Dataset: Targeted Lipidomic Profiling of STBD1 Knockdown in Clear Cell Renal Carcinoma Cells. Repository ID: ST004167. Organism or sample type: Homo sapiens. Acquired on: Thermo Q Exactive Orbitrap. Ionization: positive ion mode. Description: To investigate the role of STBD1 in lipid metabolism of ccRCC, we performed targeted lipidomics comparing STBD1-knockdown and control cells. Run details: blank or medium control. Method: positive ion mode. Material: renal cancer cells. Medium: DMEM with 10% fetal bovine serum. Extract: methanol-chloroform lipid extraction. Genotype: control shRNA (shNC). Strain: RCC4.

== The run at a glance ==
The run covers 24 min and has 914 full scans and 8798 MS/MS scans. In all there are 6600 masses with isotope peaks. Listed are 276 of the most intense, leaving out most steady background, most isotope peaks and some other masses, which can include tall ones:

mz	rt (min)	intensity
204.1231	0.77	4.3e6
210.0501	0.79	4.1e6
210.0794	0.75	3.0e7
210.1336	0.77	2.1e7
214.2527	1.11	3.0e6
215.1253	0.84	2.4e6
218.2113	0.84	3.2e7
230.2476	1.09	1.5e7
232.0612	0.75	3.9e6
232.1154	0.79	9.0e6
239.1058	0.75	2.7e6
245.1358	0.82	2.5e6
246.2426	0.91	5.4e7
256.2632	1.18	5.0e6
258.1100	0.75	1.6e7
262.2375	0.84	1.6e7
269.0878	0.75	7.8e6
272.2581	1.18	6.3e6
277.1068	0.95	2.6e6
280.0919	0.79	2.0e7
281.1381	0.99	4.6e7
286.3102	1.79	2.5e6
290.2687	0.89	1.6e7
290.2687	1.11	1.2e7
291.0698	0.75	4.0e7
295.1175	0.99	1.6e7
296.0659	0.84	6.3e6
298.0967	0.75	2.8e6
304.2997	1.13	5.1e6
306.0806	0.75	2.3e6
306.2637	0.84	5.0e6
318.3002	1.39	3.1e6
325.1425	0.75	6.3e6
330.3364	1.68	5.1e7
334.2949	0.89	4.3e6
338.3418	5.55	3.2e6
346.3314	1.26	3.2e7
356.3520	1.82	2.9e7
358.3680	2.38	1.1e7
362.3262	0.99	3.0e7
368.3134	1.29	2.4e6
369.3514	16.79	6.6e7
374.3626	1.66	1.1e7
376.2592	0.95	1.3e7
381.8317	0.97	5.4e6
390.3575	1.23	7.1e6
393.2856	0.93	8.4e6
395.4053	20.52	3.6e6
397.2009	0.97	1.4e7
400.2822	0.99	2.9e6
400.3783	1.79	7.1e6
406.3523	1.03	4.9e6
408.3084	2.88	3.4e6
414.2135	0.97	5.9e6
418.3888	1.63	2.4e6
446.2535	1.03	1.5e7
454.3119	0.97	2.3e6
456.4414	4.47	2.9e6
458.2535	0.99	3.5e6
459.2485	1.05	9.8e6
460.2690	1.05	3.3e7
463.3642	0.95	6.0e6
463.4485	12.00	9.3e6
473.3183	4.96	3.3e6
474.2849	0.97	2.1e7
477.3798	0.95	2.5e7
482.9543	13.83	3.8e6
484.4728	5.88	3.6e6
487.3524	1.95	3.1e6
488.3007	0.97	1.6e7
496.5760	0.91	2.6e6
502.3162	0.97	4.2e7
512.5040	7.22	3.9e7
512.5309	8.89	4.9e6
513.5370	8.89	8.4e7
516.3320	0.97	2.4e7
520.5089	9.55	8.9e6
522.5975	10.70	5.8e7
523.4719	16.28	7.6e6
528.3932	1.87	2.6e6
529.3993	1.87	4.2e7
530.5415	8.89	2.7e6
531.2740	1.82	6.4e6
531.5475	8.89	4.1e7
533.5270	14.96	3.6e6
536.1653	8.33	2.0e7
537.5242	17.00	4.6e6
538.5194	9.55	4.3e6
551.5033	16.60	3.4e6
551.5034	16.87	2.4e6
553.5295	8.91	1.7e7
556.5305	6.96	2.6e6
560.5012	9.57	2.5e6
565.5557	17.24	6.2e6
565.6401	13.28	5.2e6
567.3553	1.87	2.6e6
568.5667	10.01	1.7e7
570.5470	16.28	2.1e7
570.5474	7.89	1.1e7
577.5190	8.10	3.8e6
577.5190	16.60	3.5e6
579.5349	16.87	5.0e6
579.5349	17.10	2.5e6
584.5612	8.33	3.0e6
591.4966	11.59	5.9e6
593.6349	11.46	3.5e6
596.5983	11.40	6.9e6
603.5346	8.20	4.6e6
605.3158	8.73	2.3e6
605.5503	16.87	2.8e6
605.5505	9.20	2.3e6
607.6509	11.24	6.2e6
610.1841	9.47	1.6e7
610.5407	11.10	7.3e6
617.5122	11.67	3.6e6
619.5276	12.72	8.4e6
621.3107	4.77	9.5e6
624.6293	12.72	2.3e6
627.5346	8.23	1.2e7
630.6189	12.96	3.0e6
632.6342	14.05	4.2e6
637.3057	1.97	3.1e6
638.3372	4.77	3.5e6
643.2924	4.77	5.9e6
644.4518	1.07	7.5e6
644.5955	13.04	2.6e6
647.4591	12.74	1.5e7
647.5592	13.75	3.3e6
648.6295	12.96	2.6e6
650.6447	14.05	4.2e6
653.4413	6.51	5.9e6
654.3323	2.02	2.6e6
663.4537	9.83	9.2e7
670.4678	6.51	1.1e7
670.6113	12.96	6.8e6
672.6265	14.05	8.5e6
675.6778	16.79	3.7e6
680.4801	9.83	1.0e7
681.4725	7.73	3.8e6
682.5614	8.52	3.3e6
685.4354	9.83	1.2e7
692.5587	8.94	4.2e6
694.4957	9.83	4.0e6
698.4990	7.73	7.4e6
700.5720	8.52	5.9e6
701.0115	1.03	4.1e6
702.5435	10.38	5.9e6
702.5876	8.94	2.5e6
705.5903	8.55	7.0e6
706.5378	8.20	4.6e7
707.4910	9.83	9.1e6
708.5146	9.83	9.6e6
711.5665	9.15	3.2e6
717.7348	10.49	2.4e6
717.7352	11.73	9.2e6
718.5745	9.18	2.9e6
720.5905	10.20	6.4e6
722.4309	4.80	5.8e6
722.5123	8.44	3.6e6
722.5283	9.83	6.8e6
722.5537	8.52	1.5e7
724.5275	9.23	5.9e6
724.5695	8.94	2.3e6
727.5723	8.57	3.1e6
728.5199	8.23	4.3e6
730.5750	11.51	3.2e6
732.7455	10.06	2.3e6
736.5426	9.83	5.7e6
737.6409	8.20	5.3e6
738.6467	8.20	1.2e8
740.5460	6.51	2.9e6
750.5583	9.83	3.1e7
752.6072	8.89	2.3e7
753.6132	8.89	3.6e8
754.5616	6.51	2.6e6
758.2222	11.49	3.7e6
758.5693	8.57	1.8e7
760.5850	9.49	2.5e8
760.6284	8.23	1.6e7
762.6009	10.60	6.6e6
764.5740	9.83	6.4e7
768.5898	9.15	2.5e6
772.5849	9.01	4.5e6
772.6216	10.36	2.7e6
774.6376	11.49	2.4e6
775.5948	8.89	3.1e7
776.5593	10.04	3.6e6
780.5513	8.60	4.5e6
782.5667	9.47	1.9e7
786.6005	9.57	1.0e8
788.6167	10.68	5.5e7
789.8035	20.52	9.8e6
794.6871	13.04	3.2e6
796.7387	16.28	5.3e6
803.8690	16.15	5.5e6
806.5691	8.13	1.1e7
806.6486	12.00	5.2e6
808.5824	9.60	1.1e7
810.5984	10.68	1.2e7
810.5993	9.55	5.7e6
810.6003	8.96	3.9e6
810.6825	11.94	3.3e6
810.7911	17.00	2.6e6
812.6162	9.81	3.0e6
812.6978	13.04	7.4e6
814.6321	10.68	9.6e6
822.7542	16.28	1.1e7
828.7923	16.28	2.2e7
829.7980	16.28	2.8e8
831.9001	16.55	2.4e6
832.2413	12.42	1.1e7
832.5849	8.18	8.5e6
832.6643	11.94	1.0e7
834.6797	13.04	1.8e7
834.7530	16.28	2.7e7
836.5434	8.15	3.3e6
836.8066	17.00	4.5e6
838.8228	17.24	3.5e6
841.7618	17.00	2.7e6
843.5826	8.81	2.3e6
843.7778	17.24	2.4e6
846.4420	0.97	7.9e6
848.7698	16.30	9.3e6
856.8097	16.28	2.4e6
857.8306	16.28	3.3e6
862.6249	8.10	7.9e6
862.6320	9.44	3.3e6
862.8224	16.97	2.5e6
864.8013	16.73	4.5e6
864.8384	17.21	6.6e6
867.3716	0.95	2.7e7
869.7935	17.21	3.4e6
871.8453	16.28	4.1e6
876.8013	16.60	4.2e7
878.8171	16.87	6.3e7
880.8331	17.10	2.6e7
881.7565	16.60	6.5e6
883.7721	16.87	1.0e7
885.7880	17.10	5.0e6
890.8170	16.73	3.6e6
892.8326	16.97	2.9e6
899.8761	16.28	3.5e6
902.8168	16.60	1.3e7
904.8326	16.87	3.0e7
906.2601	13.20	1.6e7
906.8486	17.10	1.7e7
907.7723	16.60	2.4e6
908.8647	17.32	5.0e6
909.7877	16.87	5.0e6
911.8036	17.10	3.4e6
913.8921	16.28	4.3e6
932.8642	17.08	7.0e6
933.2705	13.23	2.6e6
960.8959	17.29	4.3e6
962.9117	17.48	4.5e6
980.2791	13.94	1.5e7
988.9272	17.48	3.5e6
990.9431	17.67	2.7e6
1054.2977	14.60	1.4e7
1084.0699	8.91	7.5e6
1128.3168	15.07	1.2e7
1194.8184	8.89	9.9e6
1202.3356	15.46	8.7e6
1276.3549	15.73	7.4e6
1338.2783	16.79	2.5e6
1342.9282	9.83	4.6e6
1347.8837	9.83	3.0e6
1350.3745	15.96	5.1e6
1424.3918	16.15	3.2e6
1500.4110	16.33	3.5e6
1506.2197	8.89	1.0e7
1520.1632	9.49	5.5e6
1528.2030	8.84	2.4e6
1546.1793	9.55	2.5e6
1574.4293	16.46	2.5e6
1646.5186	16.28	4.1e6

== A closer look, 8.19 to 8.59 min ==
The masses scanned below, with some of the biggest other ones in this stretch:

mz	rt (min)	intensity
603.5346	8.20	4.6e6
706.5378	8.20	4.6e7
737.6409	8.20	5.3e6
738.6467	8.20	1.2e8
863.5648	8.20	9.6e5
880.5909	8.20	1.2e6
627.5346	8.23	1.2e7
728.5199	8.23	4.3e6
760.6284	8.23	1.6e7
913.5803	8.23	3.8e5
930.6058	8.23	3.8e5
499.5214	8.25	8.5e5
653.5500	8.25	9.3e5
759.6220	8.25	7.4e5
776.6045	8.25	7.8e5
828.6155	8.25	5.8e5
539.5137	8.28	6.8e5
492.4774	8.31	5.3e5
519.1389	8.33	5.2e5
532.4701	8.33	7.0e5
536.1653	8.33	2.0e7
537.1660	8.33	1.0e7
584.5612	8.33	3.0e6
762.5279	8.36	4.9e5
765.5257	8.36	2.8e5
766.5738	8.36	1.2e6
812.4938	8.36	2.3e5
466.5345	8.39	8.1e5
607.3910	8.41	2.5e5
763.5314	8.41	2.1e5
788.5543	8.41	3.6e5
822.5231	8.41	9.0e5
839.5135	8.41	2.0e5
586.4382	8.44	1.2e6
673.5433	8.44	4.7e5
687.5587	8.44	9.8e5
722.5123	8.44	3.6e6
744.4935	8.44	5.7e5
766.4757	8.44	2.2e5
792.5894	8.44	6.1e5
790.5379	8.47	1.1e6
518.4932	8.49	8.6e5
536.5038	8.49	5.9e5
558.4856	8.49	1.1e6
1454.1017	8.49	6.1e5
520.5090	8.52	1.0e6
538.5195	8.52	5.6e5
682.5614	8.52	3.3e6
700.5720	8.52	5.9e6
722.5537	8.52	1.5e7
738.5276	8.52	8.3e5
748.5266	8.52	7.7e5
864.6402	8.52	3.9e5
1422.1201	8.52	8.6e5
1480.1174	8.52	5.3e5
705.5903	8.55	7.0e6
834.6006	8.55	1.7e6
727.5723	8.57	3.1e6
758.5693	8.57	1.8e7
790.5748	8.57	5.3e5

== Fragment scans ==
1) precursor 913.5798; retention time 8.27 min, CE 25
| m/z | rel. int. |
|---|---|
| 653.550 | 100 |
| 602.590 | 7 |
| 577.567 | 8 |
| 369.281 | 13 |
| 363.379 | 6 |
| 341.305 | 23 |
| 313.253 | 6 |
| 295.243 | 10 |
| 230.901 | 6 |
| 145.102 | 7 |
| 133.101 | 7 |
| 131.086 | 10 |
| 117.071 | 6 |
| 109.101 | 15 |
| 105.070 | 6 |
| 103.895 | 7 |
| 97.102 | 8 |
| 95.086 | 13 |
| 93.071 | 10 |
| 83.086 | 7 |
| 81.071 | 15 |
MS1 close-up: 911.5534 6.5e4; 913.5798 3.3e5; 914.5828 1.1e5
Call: C49H86O13P+; most likely C49H85O13P as [M+H]+. No structure assigned. Likely class: Glycerophospholipids.
Annotated peaks: 81.071 C6H9+; 83.086 C6H11+; 93.071 C7H9+; 95.086 C7H11+; 97.102 C7H13+; 105.070 C8H9+; 109.101 C8H13+; 117.071 C9H9+; 131.086 C10H11+; 133.101 C10H13+; 145.102 C11H13+; 295.243 C22H31+; 313.253 C22H33O+; 369.281 C25H37O2+; 653.550 C36H78O7P+

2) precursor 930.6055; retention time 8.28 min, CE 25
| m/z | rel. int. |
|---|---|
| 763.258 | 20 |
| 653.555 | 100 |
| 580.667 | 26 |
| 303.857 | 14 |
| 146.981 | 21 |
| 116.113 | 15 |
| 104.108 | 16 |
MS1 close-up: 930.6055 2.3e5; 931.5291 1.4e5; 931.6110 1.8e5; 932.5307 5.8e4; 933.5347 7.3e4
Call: Best ion formula, uncertain: C49H89NO13P+.
Annotated peaks: 653.555 C43H73O4+

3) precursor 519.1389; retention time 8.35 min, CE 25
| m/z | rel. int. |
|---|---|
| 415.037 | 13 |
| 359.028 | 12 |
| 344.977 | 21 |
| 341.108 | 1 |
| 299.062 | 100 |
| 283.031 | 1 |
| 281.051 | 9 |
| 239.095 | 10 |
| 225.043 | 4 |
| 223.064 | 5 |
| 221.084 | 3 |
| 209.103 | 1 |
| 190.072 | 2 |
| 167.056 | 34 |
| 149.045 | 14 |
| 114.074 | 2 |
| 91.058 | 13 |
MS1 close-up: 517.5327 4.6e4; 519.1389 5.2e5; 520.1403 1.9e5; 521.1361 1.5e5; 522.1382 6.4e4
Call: Reads as siloxane background ion.

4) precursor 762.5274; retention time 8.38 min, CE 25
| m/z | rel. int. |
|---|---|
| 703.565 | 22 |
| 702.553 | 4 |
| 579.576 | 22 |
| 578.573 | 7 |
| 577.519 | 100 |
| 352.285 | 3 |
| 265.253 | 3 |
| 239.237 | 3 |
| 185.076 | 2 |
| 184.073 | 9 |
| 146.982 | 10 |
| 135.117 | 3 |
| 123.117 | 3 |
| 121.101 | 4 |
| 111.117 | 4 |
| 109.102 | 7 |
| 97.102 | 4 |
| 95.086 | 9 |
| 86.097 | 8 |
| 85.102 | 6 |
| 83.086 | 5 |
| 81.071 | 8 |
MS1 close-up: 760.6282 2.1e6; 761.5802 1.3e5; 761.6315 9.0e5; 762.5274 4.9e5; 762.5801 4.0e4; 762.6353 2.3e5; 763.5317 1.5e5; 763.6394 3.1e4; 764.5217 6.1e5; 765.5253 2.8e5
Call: The ion is C40H77NO10P+.

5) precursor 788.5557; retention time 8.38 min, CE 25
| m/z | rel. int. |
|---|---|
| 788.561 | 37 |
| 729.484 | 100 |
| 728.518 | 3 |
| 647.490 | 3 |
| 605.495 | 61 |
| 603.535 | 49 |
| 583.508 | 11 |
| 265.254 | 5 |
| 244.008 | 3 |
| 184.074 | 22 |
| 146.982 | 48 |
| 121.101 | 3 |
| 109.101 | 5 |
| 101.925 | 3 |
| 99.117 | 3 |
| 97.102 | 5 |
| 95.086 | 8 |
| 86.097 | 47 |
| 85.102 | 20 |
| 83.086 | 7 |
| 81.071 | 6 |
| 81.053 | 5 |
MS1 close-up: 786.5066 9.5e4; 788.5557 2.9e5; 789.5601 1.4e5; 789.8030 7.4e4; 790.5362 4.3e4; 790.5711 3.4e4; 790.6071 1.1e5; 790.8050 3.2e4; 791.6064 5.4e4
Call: C44H80NNaO7P+; most likely C44H80NO7P as [M+Na]+. No structure assigned.
Annotated peaks: 81.071 C6H9+; 83.086 C6H11+; 85.102 C6H13+; 86.097 C5H12N+; 95.086 C7H11+; 97.102 C7H13+; 109.101 C8H13+; 146.982 C2H5NaO4P+; 265.254 C18H33O+; 583.508 C37H68NaO3+; 603.535 C37H72NaO4+; 729.484 C41H71NaO7P+ (C3H9N lost); 788.561 C44H80NNaO7P+ (precursor)

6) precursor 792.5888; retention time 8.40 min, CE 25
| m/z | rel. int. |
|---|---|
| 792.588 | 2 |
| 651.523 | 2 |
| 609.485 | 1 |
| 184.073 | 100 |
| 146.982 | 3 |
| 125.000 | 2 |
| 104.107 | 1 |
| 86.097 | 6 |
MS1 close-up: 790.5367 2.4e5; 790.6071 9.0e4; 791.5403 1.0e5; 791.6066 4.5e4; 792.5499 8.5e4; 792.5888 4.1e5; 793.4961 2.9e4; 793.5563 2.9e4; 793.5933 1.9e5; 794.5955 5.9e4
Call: [M+H]+ of PC O-38:6, C46H82NO7P.
Annotated peaks: 86.097 C5H12N+; 184.073 C5H15NO4P+; 792.588 C46H83NO7P+ (precursor)

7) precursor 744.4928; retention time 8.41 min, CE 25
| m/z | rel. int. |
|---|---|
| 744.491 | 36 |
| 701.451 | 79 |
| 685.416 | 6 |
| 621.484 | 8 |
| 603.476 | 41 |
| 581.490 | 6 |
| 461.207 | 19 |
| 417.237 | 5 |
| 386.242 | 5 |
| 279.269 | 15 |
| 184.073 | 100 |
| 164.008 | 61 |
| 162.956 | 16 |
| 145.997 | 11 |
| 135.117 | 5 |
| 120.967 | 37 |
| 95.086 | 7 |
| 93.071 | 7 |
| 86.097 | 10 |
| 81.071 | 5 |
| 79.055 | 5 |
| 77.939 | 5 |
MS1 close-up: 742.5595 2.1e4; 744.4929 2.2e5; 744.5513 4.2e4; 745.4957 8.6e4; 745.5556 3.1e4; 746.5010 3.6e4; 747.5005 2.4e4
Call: The ion is C41H72NNaO7P+. Likely class: Glycerophospholipids.
Annotated peaks: 79.055 C6H7+; 81.071 C6H9+; 86.097 C5H12N+; 93.071 C7H9+; 95.086 C7H11+; 135.117 C10H15+; 164.008 C2H8NNaO4P+; 279.269 C19H35O+; 461.207 C23H35NaO6P+; 744.491 C41H72NNaO7P+ (precursor)

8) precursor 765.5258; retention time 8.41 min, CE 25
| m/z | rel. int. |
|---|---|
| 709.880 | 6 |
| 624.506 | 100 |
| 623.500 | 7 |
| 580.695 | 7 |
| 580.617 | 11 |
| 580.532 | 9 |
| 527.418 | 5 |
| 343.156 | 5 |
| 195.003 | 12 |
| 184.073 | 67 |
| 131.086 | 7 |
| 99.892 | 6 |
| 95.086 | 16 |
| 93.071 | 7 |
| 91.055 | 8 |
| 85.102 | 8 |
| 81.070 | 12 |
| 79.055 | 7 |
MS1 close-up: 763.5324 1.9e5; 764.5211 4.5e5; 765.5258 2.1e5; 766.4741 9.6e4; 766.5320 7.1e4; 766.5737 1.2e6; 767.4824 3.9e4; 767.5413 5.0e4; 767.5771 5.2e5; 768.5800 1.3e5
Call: Best ion formula, uncertain: C43H75NO8P+. The selected precursor is its M+1 isotope peak.

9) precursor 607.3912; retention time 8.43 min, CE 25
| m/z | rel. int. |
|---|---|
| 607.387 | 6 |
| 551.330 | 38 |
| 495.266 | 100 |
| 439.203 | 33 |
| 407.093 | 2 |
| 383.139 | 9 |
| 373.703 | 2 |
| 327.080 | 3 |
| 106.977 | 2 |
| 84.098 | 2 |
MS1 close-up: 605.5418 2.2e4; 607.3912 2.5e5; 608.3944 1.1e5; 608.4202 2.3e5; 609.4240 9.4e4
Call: C38H56O4P+; most likely C38H55O4P as [M+H]+. No structure assigned.

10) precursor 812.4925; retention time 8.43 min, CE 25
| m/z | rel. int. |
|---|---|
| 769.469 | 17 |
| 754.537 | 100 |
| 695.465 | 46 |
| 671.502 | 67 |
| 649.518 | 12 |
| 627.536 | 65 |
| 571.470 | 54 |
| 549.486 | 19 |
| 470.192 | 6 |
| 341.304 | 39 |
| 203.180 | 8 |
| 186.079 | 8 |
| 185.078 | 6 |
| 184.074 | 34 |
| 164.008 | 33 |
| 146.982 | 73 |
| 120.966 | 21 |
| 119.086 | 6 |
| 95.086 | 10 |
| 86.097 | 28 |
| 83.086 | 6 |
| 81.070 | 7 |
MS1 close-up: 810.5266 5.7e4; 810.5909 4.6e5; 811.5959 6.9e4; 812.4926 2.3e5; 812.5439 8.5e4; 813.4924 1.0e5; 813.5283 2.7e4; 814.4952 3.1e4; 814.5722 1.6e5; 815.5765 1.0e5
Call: Fragments with one fitting formula: 119.086 C9H11+, 95.086 C7H11+, 86.097 C5H12N+, 83.086 C6H11+, 81.070 C6H9+.

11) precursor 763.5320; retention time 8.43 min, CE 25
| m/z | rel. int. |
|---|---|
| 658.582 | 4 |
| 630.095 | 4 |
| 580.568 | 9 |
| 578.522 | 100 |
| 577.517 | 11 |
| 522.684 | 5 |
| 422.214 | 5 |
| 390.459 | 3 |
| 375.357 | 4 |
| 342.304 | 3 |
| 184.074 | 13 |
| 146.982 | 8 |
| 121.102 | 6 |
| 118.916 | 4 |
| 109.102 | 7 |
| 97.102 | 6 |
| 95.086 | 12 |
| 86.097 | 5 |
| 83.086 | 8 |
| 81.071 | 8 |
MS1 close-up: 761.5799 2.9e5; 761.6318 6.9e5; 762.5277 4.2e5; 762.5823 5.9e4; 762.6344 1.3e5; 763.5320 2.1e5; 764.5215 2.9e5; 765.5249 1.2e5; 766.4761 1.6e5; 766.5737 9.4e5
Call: Probably PS 34:1, C40H76NO10P, as [M+H]+. The selected precursor is its M+1 isotope peak.

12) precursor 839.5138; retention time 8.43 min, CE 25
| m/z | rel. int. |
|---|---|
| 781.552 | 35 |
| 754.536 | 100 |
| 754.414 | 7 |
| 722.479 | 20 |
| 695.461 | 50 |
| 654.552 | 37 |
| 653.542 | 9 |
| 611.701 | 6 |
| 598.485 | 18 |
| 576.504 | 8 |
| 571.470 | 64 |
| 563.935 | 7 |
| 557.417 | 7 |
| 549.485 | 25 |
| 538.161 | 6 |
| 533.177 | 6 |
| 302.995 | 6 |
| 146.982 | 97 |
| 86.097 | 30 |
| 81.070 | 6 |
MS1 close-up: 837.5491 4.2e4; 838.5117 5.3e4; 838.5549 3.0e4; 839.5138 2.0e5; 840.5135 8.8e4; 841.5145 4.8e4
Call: Fragments with one fitting formula: 86.097 C5H12N+, 81.070 C6H9+. Possible markers: 86.097 (leucine or isoleucine immonium).

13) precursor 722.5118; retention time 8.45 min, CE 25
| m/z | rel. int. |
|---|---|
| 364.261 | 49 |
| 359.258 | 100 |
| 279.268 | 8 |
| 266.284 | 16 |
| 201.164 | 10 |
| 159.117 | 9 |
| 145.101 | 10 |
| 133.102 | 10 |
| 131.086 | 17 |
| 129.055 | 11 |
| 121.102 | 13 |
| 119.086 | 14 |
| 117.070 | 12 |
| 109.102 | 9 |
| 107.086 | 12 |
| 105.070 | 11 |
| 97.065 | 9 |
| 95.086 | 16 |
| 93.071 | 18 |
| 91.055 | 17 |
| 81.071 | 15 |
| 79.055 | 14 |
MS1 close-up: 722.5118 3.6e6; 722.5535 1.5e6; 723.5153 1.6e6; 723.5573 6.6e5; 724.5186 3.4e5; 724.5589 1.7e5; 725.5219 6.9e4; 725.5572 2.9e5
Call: Elutes with scan 7, and the two masses fit one molecule, C41H72NO7P, as [M+Na]+ there and [M+H]+ here. The ion is then C41H73NO7P+.
Annotated peaks: 79.055 C6H7+; 81.071 C6H9+; 91.055 C7H7+; 93.071 C7H9+; 95.086 C7H11+; 97.065 C6H9O+; 105.070 C8H9+; 107.086 C8H11+; 109.102 C8H13+; 117.070 C9H9+; 119.086 C9H11+; 121.102 C9H13+; 129.055 C6H9O3+; 131.086 C10H11+; 133.102 C10H13+; 145.101 C11H13+; 159.117 C12H15+; 201.164 C15H21+

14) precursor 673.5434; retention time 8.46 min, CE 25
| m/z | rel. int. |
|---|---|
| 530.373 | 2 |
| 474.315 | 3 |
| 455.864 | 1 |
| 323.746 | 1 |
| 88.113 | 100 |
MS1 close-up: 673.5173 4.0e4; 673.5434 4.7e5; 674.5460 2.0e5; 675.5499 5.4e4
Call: Candidate ion formulas, none certain: C41H74N2O3P+, score 0.23. Fragments with one fitting formula: 88.113 C5H14N+.

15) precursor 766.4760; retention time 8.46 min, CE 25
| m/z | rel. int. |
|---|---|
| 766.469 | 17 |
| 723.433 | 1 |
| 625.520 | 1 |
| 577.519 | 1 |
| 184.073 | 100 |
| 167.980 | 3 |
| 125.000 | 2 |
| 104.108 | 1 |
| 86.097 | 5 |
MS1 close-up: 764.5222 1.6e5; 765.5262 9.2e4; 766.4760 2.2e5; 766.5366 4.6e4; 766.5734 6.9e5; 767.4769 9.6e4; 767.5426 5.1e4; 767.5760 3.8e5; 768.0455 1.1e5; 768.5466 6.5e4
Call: Comes out with scan 7, and the two masses fit one molecule, C41H72NO7P, as [M+Na]+ there and [M+2Na-H]+ here. From this scan alone: Best ion formula, uncertain: C38H75KNNaO8P+. Another ion of the same compound would help confirm this. The spectrum may be mixed.
Annotated peaks: 86.097 C5H12N+

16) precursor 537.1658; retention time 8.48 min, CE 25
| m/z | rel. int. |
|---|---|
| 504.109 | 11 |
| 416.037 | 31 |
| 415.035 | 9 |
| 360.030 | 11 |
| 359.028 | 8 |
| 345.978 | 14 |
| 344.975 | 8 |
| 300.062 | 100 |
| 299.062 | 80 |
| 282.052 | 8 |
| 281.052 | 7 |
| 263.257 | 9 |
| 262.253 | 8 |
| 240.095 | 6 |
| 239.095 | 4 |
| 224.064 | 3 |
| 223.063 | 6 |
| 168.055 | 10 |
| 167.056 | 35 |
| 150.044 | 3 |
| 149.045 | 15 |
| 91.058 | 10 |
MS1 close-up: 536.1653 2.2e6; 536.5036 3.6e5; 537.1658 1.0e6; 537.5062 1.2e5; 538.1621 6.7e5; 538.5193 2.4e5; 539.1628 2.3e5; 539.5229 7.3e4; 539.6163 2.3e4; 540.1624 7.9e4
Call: Reads as siloxane background ion.

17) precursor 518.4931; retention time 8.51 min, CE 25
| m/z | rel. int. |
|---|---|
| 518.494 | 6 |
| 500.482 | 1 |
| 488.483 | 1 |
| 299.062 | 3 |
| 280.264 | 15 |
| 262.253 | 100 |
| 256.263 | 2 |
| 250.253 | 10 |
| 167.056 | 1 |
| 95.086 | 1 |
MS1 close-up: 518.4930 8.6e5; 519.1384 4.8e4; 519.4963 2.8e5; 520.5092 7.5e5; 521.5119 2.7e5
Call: The ion is C34H64NO2+.

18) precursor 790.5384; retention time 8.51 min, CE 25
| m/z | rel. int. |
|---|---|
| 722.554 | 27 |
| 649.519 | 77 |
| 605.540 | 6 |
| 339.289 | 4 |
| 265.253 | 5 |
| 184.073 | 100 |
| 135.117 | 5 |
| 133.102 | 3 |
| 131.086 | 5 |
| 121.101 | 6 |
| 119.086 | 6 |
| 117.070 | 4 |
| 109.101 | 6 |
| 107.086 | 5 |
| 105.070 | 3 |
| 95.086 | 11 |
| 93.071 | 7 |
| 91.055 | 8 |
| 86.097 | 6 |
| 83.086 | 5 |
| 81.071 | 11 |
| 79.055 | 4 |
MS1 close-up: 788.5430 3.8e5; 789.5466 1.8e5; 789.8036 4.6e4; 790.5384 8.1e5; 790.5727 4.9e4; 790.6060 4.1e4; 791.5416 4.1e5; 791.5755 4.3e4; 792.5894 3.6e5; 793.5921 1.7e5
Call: The ion is C45H77NO8P+. Likely class: Glycerophospholipids.
Annotated peaks: 79.055 C6H7+; 81.071 C6H9+; 83.086 C6H11+; 86.097 C5H12N+; 91.055 C7H7+; 93.071 C7H9+; 95.086 C7H11+; 107.086 C8H11+; 109.101 C8H13+; 117.070 C9H9+; 119.086 C9H11+; 121.101 C9H13+; 131.086 C10H11+; 135.117 C10H15+; 184.073 C5H15NO4P+

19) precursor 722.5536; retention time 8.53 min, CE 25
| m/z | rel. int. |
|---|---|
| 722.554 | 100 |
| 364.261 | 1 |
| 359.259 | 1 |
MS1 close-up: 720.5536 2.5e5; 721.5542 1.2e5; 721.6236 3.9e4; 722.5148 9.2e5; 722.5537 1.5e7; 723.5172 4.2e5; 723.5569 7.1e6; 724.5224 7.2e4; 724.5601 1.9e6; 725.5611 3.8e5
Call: Probably HexCer 34:1;O2, C40H77NO8, as [M+Na]+. Another ion of the same compound would help confirm this.
Annotated peaks: 359.259 C23H35O3+; 722.554 C40H77NNaO8+ (precursor)

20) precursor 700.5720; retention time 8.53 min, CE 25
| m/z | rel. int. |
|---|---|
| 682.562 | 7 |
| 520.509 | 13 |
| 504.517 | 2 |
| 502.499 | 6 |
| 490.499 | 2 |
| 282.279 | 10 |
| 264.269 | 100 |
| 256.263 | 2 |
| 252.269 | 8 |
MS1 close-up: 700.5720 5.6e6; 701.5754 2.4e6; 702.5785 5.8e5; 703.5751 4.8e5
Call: Elutes with scan 19, and the two masses fit one molecule, C40H77NO8, as [M+Na]+ there and [M+H]+ here. Fragments are those of a hexosylceramide. Mass fits HexCer 18:1;O2/16:0, C40H77NO8, as [M+H]+. Double-bond positions are not determined.
Annotated peaks: 502.499 C34H64NO+

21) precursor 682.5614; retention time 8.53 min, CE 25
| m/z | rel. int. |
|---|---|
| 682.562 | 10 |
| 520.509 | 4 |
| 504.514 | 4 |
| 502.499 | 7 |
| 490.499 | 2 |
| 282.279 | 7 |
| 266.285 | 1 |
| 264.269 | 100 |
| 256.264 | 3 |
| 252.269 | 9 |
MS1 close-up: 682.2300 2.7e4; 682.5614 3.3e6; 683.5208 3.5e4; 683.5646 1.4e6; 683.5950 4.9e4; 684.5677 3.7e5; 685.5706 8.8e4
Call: The ion is C40H76NO7+.

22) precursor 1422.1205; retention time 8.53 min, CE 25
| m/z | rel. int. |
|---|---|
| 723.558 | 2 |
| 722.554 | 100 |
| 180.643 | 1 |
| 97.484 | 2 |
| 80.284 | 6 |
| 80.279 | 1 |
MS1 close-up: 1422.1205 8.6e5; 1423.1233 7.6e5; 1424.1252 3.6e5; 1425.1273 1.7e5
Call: Elutes with scan 19, and the two masses fit one molecule, C40H77NO8, as [M+Na]+ there and [2M+Na]+ here. That would make the ion C80H154N2NaO16+.

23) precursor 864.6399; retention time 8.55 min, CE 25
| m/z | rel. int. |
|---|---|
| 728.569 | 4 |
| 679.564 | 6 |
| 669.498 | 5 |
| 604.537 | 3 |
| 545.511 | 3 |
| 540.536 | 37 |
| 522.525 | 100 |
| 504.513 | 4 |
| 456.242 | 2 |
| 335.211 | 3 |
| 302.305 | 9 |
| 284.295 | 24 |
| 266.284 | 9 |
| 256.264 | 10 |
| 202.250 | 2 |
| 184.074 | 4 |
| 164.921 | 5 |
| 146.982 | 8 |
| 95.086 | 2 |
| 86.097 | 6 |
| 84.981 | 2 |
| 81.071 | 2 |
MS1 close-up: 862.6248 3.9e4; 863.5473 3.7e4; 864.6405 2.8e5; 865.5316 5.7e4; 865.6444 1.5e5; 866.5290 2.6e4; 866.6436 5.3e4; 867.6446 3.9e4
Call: The ion is C46H90NO13+.

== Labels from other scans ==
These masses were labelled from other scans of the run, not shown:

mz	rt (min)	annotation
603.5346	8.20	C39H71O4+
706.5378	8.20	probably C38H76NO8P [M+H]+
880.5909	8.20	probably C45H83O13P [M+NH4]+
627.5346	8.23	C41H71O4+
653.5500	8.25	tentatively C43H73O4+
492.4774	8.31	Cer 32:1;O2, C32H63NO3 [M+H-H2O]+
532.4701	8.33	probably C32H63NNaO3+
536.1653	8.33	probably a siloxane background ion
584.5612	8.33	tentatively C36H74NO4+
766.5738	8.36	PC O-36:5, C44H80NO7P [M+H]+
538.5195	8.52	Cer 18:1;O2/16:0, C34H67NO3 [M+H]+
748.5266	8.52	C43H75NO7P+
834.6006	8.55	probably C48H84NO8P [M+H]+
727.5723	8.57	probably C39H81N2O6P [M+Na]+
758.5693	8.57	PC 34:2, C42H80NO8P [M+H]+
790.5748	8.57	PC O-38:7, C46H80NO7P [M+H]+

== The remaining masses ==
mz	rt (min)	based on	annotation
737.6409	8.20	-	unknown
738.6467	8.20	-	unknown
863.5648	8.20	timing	probably [M+H]+ of the molecule that gives 880.5909 (C45H83O13P)
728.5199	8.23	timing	probably [M+Na]+ of the molecule that gives 706.5378 (C38H76NO8P)
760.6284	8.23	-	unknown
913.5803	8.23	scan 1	probably C49H85O13P [M+H]+
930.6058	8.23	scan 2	tentatively C49H89NO13P+
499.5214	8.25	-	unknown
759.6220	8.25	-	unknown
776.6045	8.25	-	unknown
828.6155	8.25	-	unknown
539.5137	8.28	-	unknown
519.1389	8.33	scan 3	probably a siloxane background ion
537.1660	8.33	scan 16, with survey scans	probably an isotope peak of 536.1653
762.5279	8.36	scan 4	probably C40H77NO10P+
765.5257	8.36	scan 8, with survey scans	probably an isotope peak of 764.5216
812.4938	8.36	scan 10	unknown
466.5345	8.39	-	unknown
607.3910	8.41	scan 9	probably C38H55O4P [M+H]+
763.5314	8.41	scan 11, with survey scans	probably an isotope peak of 762.5279
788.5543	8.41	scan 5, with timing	probably [M+Na]+ of the molecule that gives 766.5738 (PC O-36:5)
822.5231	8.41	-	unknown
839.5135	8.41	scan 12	unknown
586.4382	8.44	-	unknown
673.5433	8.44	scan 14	unknown
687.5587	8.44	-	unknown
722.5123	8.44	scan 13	C41H73NO7P+, which with 744.4935 fits [M+H]+ of C41H72NO7P
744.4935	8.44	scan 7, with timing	probably [M+Na]+ of the molecule that gives 722.5123 (C41H72NO7P)
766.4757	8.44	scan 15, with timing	tentatively C38H75KNNaO8P+ (the spectrum may be mixed), though it may just be [M+2Na-H]+ of the molecule that gives 722.5123 (C41H72NO7P)
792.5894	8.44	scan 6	PC O-38:6, C46H82NO7P [M+H]+
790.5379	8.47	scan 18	C45H77NO8P+
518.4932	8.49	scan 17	probably C34H64NO2+
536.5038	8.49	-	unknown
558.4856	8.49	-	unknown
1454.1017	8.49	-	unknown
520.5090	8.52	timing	probably [M+H-H2O]+ of the molecule that gives 538.5195 (Cer 18:1;O2/16:0)
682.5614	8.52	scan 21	probably C40H76NO7+
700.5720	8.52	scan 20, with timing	probably [M+H]+ of the molecule that gives 722.5537 (likely HexCer 34:1;O2)
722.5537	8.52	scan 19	likely HexCer 34:1;O2, C40H77NO8 [M+Na]+
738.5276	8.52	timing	probably [M+K]+ of the molecule that gives 722.5537 (likely HexCer 34:1;O2)
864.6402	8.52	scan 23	probably C46H90NO13+
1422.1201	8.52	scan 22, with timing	probably [2M+Na]+ of the molecule that gives 722.5537 (likely HexCer 34:1;O2)
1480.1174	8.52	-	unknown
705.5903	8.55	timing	probably [M+H]+ of the molecule that gives 727.5723 (C39H81N2O6P)

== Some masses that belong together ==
- At 8.20 min, 2 masses probably come from one molecule, C38H76NO8P: 706.5378 [M+H]+ and 728.5199 [M+Na]+.
- At 8.20 min, 2 masses probably come from one molecule, C45H83O13P: 880.5909 [M+NH4]+ and 863.5648 [M+H]+.
- At 8.36 min, 2 masses probably come from one molecule, PC O-36:5 (C44H80NO7P): 766.5738 [M+H]+ and 788.5543 [M+Na]+.
- At 8.44 min, 2 masses probably come from one molecule, C41H72NO7P: 722.5123 [M+H]+ and 744.4935 [M+Na]+.
- At 8.52 min, 4 masses probably come from one molecule, likely HexCer 34:1;O2 (C40H77NO8): 722.5537 [M+Na]+, 700.5720 [M+H]+, 738.5276 [M+K]+ and 1422.1201 [2M+Na]+.
- At 8.52 min, 2 masses probably come from one molecule, Cer 18:1;O2/16:0 (C34H67NO3): 538.5195 [M+H]+ and 520.5090 [M+H-H2O]+.
- At 8.57 min, 2 masses probably come from one molecule, C39H81N2O6P: 727.5723 [M+Na]+ and 705.5903 [M+H]+.